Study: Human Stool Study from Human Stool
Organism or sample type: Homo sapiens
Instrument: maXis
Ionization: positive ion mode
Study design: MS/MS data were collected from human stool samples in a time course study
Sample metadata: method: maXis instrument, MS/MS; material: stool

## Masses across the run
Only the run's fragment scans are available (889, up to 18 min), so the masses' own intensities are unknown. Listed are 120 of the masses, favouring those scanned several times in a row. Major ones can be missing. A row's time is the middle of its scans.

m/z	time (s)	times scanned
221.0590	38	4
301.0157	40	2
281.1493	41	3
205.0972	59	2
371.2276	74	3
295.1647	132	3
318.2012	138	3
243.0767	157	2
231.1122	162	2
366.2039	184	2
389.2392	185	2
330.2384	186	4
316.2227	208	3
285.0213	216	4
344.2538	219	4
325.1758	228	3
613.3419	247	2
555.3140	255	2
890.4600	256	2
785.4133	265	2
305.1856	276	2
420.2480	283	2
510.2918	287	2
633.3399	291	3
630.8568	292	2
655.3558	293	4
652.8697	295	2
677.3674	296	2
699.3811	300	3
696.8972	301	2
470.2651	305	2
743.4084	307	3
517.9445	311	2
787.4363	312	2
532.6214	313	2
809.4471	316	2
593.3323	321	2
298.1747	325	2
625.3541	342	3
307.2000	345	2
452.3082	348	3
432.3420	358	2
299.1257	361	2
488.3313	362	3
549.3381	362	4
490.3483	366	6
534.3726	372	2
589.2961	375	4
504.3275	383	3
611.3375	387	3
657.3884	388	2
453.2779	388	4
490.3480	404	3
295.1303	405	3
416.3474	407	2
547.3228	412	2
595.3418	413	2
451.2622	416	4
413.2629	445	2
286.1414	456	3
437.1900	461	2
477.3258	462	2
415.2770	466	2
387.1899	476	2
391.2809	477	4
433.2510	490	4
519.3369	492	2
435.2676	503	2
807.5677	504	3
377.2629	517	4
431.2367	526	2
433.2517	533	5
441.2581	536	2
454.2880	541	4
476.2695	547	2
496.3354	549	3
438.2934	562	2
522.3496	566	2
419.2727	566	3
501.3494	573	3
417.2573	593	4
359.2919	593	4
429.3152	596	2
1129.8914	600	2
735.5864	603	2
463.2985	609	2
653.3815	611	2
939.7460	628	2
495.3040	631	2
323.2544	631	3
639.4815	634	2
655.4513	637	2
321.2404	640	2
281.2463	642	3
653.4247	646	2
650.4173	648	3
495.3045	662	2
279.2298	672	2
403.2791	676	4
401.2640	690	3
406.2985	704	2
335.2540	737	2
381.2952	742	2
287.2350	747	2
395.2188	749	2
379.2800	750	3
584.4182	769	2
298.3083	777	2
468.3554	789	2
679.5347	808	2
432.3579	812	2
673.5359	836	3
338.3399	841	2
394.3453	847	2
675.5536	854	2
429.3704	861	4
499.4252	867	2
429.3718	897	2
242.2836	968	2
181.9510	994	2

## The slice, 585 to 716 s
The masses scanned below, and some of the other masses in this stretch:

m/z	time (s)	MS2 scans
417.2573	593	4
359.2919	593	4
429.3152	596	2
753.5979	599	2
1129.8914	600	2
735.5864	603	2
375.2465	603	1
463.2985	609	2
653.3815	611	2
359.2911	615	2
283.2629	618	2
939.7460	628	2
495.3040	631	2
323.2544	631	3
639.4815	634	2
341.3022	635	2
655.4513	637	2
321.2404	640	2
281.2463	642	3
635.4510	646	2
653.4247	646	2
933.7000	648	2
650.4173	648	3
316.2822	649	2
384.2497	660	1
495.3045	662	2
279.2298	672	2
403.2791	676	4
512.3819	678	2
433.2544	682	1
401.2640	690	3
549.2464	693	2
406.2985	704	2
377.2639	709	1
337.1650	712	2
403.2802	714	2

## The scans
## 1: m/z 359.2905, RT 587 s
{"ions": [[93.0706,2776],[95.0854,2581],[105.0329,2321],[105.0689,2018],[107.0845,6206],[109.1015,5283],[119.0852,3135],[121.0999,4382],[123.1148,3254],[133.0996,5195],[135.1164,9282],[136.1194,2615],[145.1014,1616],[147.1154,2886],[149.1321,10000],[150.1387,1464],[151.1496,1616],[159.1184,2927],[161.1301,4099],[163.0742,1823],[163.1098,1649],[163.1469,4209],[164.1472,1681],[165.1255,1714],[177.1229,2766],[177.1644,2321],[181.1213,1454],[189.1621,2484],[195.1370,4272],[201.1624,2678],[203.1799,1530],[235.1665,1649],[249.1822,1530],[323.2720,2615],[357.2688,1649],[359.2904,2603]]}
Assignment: [M+H-H2O]+ of C24H40O3; probably Lithocholic acid, CC(CCC(=O)O)C1CCC2C3CCC4CC(O)CCC4(C)C3CCC12C or a near isomer. Class: Steroids and steroid derivatives. This scan alone may not settle the call.
Ranked candidates: 0.43 Lithocholic acid, CC(CCC(=O)O)C1CCC2C3CCC4CC(O)CCC4(C)C3CCC12C as [M+H-H2O]+ | 0.05 CC(CCC(=O)O)C1CCC2C3C=CC4CCCCC4(C)C3CCC12C as [M+H]+ | 0.05 CC(CCC(=O)O)C1CCC2C3CCC4CCCC(O)C4(C)C3CCC12C as [M+H-H2O]+ | 0.03 CC(CCC(=O)O)C1CCC2C3CC(O)C4CCCCC4(C)C3CCC12C as [M+H-H2O]+ | 0.44 something else
Peaks: 93.0706 C7H9+ | 95.0854 C7H11+ | 105.0329 C7H5O+ | 105.0689 C8H9+ | 107.0845 C8H11+ | 109.1015 C8H13+ | 119.0852 C9H11+ | 121.0999 C9H13+ | 123.1148 C9H15+ | 133.0996 C10H13+ | 135.1164 C10H15+ | 145.1014 C11H13+ | 147.1154 C11H15+ | 149.1321 C11H17+ | 161.1301 C12H17+ | 163.0742 C10H11O2+ | 163.1098 C11H15O+ | 163.1469 C12H19+ | 165.1255 C11H17O+ | 177.1644 C13H21+ | 181.1213 C11H17O2+ | 189.1621 C14H21+ | 195.1370 C12H19O2+ | 201.1624 C15H21+ | 203.1799 C15H23+ | 235.1665 C15H23O2+ | 249.1822 C16H25O2+ | 323.2720 C24H35+ | 359.2904 precursor

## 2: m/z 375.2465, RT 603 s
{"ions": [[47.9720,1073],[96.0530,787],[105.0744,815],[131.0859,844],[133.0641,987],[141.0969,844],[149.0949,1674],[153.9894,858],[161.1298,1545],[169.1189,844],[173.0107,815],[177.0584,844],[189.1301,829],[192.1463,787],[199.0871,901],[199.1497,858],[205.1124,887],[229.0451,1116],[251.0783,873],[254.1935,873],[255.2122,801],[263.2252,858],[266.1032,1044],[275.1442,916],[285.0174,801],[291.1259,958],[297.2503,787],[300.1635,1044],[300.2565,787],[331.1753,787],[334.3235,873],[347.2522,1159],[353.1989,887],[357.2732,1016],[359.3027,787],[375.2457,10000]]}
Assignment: Tentative composition C21H36NaO4+. Another ion of the same compound would help confirm this.

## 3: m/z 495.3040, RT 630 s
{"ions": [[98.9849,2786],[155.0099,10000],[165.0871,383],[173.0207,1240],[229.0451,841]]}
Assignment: Likely formula C24H47O8P ([M+H]+, ion C24H48O8P+).
Peaks: 98.9849 H4O4P+ | 155.0099 C3H8O5P+ | 229.0451 C6H14O7P+

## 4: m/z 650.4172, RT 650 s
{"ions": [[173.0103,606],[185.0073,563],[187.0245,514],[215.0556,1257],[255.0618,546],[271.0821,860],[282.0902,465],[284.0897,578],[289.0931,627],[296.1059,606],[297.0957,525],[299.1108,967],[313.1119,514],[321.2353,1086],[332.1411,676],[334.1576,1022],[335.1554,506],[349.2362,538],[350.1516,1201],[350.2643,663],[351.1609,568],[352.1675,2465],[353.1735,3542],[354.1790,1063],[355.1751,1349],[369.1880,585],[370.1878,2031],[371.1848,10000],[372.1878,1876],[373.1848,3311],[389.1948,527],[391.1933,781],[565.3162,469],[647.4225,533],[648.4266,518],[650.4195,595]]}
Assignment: Candidate ion formulas, none certain: C36H61NO7P+, score 0.13.

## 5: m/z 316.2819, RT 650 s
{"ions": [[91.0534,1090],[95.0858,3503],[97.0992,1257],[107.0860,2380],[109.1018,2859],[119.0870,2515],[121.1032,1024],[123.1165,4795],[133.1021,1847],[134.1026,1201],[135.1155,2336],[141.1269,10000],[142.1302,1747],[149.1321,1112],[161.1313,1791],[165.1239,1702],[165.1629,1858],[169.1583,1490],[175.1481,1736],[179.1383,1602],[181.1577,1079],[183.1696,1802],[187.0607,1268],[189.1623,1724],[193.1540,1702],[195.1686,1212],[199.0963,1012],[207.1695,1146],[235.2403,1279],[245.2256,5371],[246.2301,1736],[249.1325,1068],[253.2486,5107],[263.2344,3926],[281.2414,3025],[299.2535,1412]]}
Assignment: Tentative composition C18H38NO3+. This scan alone may not settle the call.
Peaks: 91.0534 C7H7+ | 95.0858 C7H11+ | 97.0992 C7H13+ | 107.0860 C8H11+ | 109.1018 C8H13+ | 123.1165 C9H15+ | 133.1021 C10H13+ | 135.1155 C10H15+ | 141.1269 C9H17O+ | 149.1321 C11H17+ | 161.1313 C12H17+ | 165.1629 C12H21+ | 169.1583 C11H21O+ | 235.2403 C17H31+ | 245.2256 C18H29+ | 253.2486 C17H33O+ | 263.2344 C18H31O+ | 299.2535 C18H35O3+

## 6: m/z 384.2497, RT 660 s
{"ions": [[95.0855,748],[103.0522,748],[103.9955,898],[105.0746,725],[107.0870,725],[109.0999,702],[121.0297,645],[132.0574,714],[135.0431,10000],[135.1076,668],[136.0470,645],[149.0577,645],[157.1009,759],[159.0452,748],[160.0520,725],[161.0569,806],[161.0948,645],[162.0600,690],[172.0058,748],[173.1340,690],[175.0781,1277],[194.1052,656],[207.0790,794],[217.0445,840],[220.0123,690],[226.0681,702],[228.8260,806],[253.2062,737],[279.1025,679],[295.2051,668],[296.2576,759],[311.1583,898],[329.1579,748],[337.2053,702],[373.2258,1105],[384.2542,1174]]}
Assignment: The ion is C24H34NO3+. This scan alone may not settle the call.
Peaks: 95.0855 C7H11+ | 103.0522 C8H7+ | 109.0999 C8H13+ | 121.0297 C7H5O2+ | 135.0431 C8H7O2+ | 149.0577 C9H9O2+ | 157.1009 C12H13+ | 159.0452 C10H7O2+ | 161.0948 C11H13O+ | 207.0790 C15H11O+ | 295.2051 C21H27O+ | 384.2542 precursor

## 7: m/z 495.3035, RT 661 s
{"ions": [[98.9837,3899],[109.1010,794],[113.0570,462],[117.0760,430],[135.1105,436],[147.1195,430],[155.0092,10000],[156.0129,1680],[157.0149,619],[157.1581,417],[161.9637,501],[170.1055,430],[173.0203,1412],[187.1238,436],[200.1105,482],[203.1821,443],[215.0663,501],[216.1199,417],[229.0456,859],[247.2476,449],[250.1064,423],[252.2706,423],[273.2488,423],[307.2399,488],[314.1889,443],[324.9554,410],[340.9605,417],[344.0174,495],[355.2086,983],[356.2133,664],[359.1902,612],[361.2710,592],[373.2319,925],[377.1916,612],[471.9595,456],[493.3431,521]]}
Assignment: Tentative composition C24H48O8P+. This scan alone may not settle the call.
Peaks: 98.9837 H4O4P+ | 109.1010 C8H13+ | 155.0092 C3H8O5P+ | 157.1581 C10H21O+ | 173.0203 C3H10O6P+ | 215.0663 C6H16O6P+ | 229.0456 C6H14O7P+ | 307.2399 C16H36O3P+ | 361.2710 C23H37O3+

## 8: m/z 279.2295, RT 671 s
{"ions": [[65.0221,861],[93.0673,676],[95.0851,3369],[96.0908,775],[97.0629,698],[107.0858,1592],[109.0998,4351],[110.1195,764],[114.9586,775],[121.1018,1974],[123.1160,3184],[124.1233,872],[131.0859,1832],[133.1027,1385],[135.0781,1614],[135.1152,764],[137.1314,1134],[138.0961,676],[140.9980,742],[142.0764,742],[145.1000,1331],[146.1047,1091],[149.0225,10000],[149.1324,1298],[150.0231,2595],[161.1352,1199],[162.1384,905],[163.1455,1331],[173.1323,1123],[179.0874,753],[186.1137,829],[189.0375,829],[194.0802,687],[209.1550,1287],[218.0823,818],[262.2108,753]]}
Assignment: Tentative composition C18H31O2+.
Peaks: 95.0851 C7H11+ | 97.0629 C6H9O+ | 107.0858 C8H11+ | 109.0998 C8H13+ | 121.1018 C9H13+ | 123.1160 C9H15+ | 131.0859 C10H11+ | 135.0781 C9H11O+ | 135.1152 C10H15+ | 137.1314 C10H17+ | 145.1000 C11H13+ | 149.1324 C11H17+ | 163.1455 C12H19+ | 209.1550 C13H21O2+

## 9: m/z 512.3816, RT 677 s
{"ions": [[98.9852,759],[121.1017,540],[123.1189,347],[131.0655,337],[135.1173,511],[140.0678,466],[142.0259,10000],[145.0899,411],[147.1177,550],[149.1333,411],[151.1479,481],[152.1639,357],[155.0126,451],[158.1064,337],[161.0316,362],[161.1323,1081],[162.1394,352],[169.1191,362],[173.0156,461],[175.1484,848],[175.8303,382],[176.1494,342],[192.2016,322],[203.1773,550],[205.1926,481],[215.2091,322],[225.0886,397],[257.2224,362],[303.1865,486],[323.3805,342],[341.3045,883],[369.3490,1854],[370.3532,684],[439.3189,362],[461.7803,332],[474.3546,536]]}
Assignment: Tentative composition C29H55NO4P+. This scan alone may not settle the call.
Peaks: 98.9852 H4O4P+ | 121.1017 C9H13+ | 135.1173 C10H15+ | 147.1177 C11H15+ | 149.1333 C11H17+ | 151.1479 C11H19+ | 161.1323 C12H17+ | 175.1484 C13H19+ | 203.1773 C15H23+ | 205.1926 C15H25+ | 369.3490 C27H45+

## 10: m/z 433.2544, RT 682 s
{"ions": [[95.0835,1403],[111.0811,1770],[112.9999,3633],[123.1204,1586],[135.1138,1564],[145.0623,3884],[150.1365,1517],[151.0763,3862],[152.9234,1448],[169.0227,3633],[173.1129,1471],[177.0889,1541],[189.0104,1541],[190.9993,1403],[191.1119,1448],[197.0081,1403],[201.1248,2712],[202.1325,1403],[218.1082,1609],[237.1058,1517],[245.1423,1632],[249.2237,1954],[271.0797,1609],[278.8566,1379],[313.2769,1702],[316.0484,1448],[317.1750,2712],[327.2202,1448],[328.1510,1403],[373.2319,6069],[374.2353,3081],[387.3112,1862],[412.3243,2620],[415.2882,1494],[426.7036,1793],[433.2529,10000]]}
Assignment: Tentative composition C23H38NaO6+. This scan alone may not settle the call.

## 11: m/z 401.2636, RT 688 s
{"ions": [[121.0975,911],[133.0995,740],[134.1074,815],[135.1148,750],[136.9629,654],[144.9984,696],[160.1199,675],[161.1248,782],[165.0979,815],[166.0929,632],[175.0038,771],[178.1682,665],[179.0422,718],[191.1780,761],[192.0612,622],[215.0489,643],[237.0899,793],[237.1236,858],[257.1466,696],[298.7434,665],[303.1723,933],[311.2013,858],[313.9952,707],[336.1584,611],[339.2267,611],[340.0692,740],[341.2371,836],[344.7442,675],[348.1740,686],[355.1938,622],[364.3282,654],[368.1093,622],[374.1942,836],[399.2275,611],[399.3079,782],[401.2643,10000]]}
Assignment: Tentative composition C23H38NaO4+. This scan alone may not settle the call.

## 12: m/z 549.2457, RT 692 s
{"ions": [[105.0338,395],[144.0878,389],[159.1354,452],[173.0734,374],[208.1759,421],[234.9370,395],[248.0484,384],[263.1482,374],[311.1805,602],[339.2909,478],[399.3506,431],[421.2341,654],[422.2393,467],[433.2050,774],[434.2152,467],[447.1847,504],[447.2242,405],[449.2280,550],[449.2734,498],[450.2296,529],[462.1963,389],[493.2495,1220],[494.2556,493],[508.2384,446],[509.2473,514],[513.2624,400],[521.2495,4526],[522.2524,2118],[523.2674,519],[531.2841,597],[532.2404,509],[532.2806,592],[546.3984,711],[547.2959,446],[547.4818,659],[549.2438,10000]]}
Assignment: Tentative composition C30H38NaO8+.
Peaks: 105.0338 C7H5O+ | 159.1354 C9H19O2+ | 263.1482 C12H23O6+ | 493.2495 C28H38NaO6+ | 521.2495 C29H38NaO7+ | 549.2438 precursor

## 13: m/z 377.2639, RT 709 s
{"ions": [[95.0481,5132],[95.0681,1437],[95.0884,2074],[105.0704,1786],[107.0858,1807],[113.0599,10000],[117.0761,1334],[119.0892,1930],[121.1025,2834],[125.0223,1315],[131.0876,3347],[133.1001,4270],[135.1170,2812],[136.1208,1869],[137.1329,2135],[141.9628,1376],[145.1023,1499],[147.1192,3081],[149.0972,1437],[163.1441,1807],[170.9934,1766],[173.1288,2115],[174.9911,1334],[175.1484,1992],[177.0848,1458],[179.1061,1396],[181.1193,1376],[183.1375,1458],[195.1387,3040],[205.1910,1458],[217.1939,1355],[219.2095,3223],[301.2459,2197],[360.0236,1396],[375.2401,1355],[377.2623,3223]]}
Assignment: Candidate ion formulas, none certain: C18H37N2O6+, score 0.20. By mass alone: 137.1329 C10H17+, 135.1170 C10H15+, 121.1025 C9H13+, 107.0858 C8H11+.

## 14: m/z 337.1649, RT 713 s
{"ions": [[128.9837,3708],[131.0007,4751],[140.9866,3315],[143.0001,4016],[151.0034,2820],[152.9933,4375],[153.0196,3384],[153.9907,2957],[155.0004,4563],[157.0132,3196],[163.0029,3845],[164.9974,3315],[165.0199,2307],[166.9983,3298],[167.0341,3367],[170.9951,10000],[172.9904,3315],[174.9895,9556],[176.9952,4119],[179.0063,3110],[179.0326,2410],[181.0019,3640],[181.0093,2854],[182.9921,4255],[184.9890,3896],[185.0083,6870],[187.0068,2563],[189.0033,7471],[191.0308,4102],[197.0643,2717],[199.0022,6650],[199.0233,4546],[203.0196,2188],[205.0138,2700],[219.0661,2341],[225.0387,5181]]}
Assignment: Likely metal adduct ion. This scan alone may not settle the call.

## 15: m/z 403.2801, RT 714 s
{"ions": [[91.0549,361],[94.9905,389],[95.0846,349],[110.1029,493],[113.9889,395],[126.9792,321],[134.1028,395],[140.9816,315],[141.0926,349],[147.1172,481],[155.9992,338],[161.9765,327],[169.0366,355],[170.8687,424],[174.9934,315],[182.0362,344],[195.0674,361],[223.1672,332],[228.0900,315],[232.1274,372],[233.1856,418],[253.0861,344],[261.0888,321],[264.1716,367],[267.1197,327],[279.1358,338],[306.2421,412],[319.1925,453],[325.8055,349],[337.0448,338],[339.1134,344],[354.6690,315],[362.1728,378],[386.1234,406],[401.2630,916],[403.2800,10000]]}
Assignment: Tentative composition C25H39O4+. This scan alone may not settle the call.

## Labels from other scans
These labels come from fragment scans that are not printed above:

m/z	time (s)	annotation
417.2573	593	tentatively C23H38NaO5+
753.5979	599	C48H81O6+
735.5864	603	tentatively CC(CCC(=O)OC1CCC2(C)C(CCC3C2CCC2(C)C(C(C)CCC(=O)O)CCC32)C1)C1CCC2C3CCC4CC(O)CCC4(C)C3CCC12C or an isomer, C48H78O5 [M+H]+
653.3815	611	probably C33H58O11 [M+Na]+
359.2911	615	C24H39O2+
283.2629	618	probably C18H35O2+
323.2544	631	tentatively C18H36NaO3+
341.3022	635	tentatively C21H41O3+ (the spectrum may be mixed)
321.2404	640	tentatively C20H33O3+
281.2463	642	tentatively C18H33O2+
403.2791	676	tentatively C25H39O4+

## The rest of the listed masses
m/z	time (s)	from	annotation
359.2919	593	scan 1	likely Lithocholic acid or an isomer, C24H40O3 [M+H-H2O]+
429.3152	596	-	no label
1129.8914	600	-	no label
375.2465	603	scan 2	tentatively C21H36NaO4+
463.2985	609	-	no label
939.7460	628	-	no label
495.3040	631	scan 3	probably C24H47O8P [M+H]+
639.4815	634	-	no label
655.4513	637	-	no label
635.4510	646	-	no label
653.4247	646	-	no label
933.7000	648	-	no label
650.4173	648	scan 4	no label
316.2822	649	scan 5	tentatively C18H38NO3+
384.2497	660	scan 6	probably C24H34NO3+
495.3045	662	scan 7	tentatively C24H48O8P+
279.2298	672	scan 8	tentatively C18H31O2+
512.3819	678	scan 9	tentatively C29H55NO4P+
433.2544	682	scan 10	tentatively C23H38NaO6+
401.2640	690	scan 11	tentatively C23H38NaO4+
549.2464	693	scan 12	tentatively C30H38NaO8+
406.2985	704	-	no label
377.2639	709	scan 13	no label
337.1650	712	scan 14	probably a metal adduct ion
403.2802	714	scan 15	tentatively C25H39O4+